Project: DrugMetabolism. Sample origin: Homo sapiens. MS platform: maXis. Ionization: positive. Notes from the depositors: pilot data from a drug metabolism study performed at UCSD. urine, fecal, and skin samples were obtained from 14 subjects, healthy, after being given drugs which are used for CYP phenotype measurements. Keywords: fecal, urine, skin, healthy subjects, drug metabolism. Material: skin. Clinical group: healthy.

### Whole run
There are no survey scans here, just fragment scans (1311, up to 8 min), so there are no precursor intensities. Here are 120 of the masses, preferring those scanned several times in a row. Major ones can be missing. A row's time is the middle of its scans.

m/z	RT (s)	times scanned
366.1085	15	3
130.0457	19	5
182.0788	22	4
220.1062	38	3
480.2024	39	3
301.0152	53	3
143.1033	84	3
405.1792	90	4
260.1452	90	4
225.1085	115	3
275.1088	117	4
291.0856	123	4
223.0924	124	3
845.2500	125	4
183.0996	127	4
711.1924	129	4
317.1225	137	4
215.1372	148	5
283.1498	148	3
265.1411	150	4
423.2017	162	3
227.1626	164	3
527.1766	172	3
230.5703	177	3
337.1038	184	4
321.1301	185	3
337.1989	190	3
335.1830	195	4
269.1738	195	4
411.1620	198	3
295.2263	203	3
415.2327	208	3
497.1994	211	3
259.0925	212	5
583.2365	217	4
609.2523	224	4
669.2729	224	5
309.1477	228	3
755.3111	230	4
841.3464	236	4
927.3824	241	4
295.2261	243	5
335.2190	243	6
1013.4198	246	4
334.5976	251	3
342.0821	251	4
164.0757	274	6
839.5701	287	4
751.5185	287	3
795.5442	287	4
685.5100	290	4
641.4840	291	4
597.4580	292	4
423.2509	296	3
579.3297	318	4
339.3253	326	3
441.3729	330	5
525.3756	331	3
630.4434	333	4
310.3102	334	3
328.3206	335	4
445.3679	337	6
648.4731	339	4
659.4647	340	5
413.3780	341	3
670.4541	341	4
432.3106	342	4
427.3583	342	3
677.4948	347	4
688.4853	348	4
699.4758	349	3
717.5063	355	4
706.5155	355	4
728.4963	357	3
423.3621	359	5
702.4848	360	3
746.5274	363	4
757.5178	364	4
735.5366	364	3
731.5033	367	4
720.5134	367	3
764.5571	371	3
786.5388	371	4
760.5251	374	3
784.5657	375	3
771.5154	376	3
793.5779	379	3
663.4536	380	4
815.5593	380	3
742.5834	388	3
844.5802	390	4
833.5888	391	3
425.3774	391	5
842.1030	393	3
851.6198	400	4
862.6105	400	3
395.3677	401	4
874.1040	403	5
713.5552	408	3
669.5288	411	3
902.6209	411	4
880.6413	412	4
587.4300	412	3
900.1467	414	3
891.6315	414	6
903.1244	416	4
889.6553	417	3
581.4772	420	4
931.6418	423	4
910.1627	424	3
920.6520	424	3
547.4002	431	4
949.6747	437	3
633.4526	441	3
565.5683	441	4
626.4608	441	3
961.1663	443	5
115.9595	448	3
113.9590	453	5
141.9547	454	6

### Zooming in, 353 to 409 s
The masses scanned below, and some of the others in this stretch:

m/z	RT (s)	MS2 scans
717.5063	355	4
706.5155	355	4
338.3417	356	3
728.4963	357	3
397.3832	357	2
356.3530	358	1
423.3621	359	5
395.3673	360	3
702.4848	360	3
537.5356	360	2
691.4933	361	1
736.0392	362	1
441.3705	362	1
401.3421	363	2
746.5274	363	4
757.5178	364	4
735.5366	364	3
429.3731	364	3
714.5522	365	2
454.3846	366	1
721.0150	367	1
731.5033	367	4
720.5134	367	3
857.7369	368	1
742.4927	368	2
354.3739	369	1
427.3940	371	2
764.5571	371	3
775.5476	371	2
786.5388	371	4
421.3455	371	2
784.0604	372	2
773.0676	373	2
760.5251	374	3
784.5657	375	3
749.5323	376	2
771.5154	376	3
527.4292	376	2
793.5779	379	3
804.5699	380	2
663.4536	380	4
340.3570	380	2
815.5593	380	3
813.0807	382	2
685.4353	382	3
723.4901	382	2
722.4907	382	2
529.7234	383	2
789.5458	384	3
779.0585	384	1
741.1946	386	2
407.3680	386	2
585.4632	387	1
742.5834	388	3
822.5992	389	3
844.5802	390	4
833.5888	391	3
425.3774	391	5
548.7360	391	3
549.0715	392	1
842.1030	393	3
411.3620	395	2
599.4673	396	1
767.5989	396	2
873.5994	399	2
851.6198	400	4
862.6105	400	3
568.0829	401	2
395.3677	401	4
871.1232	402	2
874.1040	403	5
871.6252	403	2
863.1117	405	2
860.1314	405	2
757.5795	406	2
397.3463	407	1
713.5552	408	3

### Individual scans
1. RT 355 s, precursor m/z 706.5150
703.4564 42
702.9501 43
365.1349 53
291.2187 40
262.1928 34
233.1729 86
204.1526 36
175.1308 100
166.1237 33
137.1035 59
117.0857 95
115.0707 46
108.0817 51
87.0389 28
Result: By mass alone: 166.1237 C10H16NO+, 108.0817 C7H10N+. No formula scored well. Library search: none.

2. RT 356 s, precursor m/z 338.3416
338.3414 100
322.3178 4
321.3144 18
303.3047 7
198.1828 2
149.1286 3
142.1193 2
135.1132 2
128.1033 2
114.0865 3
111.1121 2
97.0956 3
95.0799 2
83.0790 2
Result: Ion C22H44NO+, likely [M+H]+ of C22H43NO; structure open. This scan alone may not settle the call.
Fragment ions: 338.3414 = C22H44NO+ (precursor) | 321.3144 = C22H41O+ | 303.3047 = C22H39+ | 198.1828 = C12H24NO+

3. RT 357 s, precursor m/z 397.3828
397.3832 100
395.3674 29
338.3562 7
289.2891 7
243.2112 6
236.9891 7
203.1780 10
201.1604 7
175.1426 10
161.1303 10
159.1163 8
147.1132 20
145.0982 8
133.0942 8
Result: Best ion formula, uncertain: C29H49+.

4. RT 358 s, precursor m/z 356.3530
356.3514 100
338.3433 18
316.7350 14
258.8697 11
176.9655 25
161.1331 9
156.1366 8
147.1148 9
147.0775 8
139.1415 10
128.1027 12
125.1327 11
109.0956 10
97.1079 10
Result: Best ion formula, uncertain: C22H46NO2+. This scan alone may not settle the call.

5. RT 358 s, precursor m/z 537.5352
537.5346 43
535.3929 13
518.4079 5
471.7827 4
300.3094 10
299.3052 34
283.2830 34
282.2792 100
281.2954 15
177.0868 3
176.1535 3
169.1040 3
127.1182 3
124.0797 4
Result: Tentatively N-[2-(hexadecanoylamino)ethyl]hexadecanamide, CCCCCCCCCCCCCCCC(=O)NCCNC(=O)CCCCCCCCCCCCCCC or a related isomer (C34H68N2O2, [M+H]+). Likely class: Fatty Acyls.
Fragment ions: 537.5346 = C34H69N2O2+ (precursor) | 299.3052 = C18H39N2O+ | 282.2792 = C18H36NO+ | 281.2954 = C18H37N2+

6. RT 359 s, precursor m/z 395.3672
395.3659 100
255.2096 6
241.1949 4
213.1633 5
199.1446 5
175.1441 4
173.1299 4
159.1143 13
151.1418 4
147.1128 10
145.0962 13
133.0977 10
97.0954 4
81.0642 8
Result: Best ion formula, uncertain: C29H47+.

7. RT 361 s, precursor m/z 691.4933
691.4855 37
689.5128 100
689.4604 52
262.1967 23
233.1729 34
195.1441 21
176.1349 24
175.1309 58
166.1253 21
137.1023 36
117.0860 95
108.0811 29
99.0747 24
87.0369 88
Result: By mass alone: 108.0811 C7H10N+. No formula scored well. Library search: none.

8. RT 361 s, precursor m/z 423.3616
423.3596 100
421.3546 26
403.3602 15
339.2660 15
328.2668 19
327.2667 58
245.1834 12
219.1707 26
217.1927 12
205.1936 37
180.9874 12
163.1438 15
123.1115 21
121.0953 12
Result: Best ion formula, uncertain: C30H47O+. This scan alone may not settle the call.

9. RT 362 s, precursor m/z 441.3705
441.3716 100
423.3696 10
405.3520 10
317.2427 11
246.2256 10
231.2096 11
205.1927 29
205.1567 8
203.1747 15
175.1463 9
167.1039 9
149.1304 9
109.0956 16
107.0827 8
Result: Best ion formula, uncertain: C30H49O2+.

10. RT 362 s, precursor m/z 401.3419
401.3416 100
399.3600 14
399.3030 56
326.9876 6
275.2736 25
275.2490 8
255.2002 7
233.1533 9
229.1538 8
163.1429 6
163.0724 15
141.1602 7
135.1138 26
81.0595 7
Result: Best ion formula, uncertain: C27H45O2+. This scan alone may not settle the call.

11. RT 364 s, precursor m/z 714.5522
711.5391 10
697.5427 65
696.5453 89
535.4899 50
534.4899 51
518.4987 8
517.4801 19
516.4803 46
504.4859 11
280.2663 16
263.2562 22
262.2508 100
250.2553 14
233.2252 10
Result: Ion C40H76NO9+, likely [M+H]+ of C40H75NO9; structure open. Likely class: Sphingolipids.
Fragment ions: 535.4899 = C38H63O+ | 534.4899 = C34H64NO3+ | 517.4801 = C31H65O5+ | 516.4803 = C34H62NO2+ | 262.2508 = C18H32N+ | 233.2252 = C17H29+

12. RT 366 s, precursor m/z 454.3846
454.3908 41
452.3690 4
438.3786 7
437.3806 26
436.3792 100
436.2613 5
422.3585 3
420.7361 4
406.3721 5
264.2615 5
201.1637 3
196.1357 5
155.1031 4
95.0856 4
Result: Best ion formula, uncertain: C27H52NO4+. This scan alone may not settle the call.
Fragment ions: 454.3908 = C27H52NO4+ (precursor) | 436.3792 = C27H50NO3+

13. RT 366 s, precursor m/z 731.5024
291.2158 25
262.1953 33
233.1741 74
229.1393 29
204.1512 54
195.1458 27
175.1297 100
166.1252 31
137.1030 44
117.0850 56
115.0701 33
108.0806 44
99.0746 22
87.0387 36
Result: Best ion formula, uncertain: C41H73NaO7P+. Another ion of the same compound would help confirm this. Some main peaks are unassigned, so the spectrum may be mixed.

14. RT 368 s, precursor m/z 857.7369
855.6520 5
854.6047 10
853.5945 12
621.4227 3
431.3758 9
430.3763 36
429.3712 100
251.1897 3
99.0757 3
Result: Best ion formula, uncertain: C58H97O4+. Likely class: Steroids and steroid derivatives.
Fragment ions: 429.3712 = C29H49O2+

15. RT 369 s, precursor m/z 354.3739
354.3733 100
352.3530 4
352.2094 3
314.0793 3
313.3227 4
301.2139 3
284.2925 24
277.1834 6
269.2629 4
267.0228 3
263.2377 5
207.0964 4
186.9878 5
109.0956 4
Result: Best ion formula, uncertain: C23H48NO+. This scan alone may not settle the call.

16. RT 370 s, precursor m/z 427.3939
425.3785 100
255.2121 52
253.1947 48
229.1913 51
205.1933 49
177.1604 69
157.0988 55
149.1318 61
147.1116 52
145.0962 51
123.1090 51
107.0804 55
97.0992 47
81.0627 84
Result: Best ion formula, uncertain: C30H51O+. Some main peaks are unassigned, so the spectrum may be mixed.

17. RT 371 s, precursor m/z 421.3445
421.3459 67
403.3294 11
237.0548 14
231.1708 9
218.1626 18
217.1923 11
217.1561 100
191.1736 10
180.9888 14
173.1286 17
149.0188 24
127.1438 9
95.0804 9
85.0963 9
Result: Best ion formula, uncertain: C30H45O+. This scan alone may not settle the call.
Fragment ions: 421.3459 = C30H45O+ (precursor) | 231.1708 = C16H23O+ | 217.1923 = C16H25+ | 217.1561 = C15H21O+
Chance of each structure for C30H46O2 [M+H-H2O]+: CC(C)C1C(O)CC2(C)CCC3(C)C(=CCC4C5(C)C=CC(=O)C(C)(C)C5CCC43C)C12 10% | something else 90%

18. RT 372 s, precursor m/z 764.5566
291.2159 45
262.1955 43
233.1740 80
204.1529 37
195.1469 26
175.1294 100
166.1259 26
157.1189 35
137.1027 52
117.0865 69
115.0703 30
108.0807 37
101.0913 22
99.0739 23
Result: Best ion formula, uncertain: C42H79NNaO9+. Another ion of the same compound would help confirm this. Some main peaks are unassigned, so the spectrum may be mixed.

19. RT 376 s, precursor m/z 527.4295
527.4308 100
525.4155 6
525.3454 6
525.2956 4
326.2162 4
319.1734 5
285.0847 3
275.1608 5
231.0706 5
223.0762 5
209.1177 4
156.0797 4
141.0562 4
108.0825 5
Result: Best ion formula, uncertain: C29H60NaO6+. Another ion of the same compound would help confirm this.

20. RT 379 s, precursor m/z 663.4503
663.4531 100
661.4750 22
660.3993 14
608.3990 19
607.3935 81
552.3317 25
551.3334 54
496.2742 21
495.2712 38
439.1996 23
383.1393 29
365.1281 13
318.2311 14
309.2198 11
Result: Tentatively Tris(2,4-di-tert-butylphenyl)phosphate, CC(C)(C)c1ccc(OP(=O)(Oc2ccc(C(C)(C)C)cc2C(C)(C)C)Oc2ccc(C(C)(C)C)cc2C(C)(C)C)c(C(C)(C)C)c1 or a related isomer (C42H63O4P, [M+H]+). Likely class: Organic phosphoric acids and derivatives.
Fragment ions: 663.4531 = C42H64O4P+ (precursor) | 607.3935 = C38H56O4P+ | 439.1996 = C26H32O4P+ | 383.1393 = C22H24O4P+ | 365.1281 = C22H22O3P+
Chance of each structure for C42H63O4P [M+H]+: Tris(2,4-di-tert-butylphenyl)phosphate, CC(C)(C)c1ccc(OP(=O)(Oc2ccc(C(C)(C)C)cc2C(C)(C)C)Oc2ccc(C(C)(C)C)cc2C(C)(C)C)c(C(C)(C)C)c1 43% | tris(2,6-ditert-butylphenyl) phosphate, CC(C)(C)c1cccc(C(C)(C)C)c1OP(=O)(Oc1c(C(C)(C)C)cccc1C(C)(C)C)Oc1c(C(C)(C)C)cccc1C(C)(C)C 4% | something else 53%

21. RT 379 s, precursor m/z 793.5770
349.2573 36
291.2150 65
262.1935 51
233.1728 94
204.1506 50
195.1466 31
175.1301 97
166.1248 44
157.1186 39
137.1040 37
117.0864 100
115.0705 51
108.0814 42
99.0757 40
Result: Best ion formula, uncertain: C44H83NaO8P+. Another ion of the same compound would help confirm this. Some main peaks are unassigned, so the spectrum may be mixed.

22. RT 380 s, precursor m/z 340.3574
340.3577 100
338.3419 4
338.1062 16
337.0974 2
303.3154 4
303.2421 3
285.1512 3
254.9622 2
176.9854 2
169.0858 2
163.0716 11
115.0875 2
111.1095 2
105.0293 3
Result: Best ion formula, uncertain: C22H46NO+. This scan alone may not settle the call.

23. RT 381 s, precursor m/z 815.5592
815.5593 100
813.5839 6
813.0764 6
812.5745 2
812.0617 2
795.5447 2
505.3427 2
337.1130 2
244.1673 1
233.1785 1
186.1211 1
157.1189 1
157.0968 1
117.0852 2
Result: Best ion formula, uncertain: C46H81NaO8P+. Another ion of the same compound would help confirm this.

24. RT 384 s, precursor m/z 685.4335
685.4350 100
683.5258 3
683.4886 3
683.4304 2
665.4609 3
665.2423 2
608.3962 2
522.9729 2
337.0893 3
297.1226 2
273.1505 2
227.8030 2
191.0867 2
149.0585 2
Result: Elutes with scan 20, and the two masses fit one molecule, C42H63O4P, as [M+H]+ there and [M+Na]+ here. So this ion is probably C42H63NaO4P+.

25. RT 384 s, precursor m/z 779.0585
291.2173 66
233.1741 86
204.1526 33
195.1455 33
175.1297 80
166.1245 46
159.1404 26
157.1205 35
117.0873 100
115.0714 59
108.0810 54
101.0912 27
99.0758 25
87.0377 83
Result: By mass alone: 108.0810 C7H10N+. No formula scored well. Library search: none.

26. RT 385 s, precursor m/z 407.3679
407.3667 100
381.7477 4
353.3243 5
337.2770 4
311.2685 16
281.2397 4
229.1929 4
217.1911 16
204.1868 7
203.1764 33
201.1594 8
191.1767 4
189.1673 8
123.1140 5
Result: Best ion formula, uncertain: C30H47+. This scan alone may not settle the call.

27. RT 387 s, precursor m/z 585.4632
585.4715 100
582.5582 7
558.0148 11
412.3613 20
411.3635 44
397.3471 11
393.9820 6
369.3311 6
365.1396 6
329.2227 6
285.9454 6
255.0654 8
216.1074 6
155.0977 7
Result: Best ion formula, uncertain: C32H66NaO7+. Another ion of the same compound would help confirm this.

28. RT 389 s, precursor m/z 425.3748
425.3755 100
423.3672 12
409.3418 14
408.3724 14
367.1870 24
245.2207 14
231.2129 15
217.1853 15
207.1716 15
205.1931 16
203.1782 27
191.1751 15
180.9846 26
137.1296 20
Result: Composition C30H49O+; not identified further. This scan alone may not settle the call.

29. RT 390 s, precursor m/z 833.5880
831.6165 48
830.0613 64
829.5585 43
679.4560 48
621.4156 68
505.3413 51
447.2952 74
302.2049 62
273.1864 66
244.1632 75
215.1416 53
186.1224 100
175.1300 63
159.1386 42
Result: Best ion formula, uncertain: C48H83NO8P+. What was isolated is the M+1 isotope of that ion.

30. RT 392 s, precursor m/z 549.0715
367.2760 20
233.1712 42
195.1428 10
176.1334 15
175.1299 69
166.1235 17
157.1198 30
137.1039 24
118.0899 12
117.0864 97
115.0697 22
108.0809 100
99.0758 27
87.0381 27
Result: By mass alone: 166.1235 C10H16NO+, 108.0809 C7H10N+. No formula scored well. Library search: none.

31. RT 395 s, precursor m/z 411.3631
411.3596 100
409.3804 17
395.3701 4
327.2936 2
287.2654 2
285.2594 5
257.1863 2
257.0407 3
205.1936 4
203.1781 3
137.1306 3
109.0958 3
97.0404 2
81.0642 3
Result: Best ion formula, uncertain: C29H47O+. May be an in-source fragment.

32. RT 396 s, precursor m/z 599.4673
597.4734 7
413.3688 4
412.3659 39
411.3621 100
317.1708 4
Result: Ion C38H63O5+, likely [M+H]+ of C38H62O5; structure open.
Fragment ions: 411.3621 = C29H47O+ | 317.1708 = C19H25O4+
Chance of each structure for C38H62O5 [M+H]+: CCC(CCC(C)C1CCC2C3C(=O)C=C4CC(OC(=O)CCCCCCCC(=O)O)CCC4(C)C3CCC12C)C(C)C (in silico) 15% | something else 85%

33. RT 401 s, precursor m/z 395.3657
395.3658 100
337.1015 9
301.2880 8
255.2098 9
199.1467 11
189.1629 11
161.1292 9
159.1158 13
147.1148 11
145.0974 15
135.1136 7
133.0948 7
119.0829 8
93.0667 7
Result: Best ion formula, uncertain: C29H47+.

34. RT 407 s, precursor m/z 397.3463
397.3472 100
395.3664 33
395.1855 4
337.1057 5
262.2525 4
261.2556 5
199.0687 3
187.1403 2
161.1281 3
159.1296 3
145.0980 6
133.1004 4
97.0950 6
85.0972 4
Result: Best ion formula, uncertain: C28H45O+. This scan alone may not settle the call.

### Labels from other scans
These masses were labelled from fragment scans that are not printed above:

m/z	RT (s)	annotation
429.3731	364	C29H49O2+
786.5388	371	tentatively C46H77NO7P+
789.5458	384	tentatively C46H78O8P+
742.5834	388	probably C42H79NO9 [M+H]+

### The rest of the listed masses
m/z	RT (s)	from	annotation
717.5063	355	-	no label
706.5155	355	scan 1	no label
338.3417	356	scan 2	probably C22H43NO [M+H]+
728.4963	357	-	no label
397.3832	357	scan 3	tentatively C29H49+
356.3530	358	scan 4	tentatively C22H46NO2+
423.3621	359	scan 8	tentatively C30H47O+
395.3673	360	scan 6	tentatively C29H47+
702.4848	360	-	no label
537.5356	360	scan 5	tentatively N-[2-(hexadecanoylamino)ethyl]hexadecanamide or an isomer, C34H68N2O2 [M+H]+, usually a lab contaminant
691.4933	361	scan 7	no label
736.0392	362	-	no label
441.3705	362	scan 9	tentatively C30H49O2+
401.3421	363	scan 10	tentatively C27H45O2+
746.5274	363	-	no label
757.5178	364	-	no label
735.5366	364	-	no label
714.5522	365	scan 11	probably C40H75NO9 [M+H]+
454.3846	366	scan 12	tentatively C27H52NO4+
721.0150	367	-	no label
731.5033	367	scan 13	tentatively C41H73NaO7P+ (the spectrum may be mixed)
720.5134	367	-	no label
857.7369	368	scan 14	tentatively C58H97O4+
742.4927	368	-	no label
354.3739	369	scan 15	tentatively C23H48NO+
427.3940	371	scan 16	tentatively C30H51O+ (the spectrum may be mixed)
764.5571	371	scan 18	tentatively C42H79NNaO9+ (the spectrum may be mixed)
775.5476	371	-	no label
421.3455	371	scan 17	tentatively C30H45O+
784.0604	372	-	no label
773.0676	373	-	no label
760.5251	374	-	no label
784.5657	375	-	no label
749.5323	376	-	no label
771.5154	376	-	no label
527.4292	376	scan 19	tentatively C29H60NaO6+
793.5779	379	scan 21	tentatively C44H83NaO8P+ (the spectrum may be mixed)
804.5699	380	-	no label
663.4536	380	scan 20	tentatively Tris(2,4-di-tert-butylphenyl)phosphate or an isomer, C42H63O4P [M+H]+, usually a lab contaminant
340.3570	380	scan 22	tentatively C22H46NO+
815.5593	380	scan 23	tentatively C46H81NaO8P+
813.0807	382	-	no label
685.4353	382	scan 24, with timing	probably [M+Na]+ of the molecule that gives 663.4536 (tentatively Tris(2,4-di-tert-butylphenyl)phosphate or an isomer), usually a lab contaminant
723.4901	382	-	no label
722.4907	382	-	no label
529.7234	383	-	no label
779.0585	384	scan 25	no label
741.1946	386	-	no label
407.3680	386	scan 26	tentatively C30H47+
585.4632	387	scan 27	tentatively C32H66NaO7+
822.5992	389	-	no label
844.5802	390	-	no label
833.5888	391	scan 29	perhaps an isotope peak of C48H83NO8P+
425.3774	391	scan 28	probably C30H49O+
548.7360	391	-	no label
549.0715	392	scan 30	no label
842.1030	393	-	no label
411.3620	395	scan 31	tentatively C29H47O+
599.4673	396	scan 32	probably C38H62O5 [M+H]+
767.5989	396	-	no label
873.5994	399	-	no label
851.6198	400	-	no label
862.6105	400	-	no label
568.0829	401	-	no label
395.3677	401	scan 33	tentatively C29H47+
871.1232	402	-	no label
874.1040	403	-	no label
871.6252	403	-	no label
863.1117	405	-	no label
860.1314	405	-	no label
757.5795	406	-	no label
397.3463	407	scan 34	tentatively C28H45O+
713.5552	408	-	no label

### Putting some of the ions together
- At 380 s, 2 masses probably come from one molecule, tentatively Tris(2,4-di-tert-butylphenyl)phosphate or an isomer (C42H63O4P), usually a lab contaminant: 663.4536 [M+H]+ and 685.4353 [M+Na]+.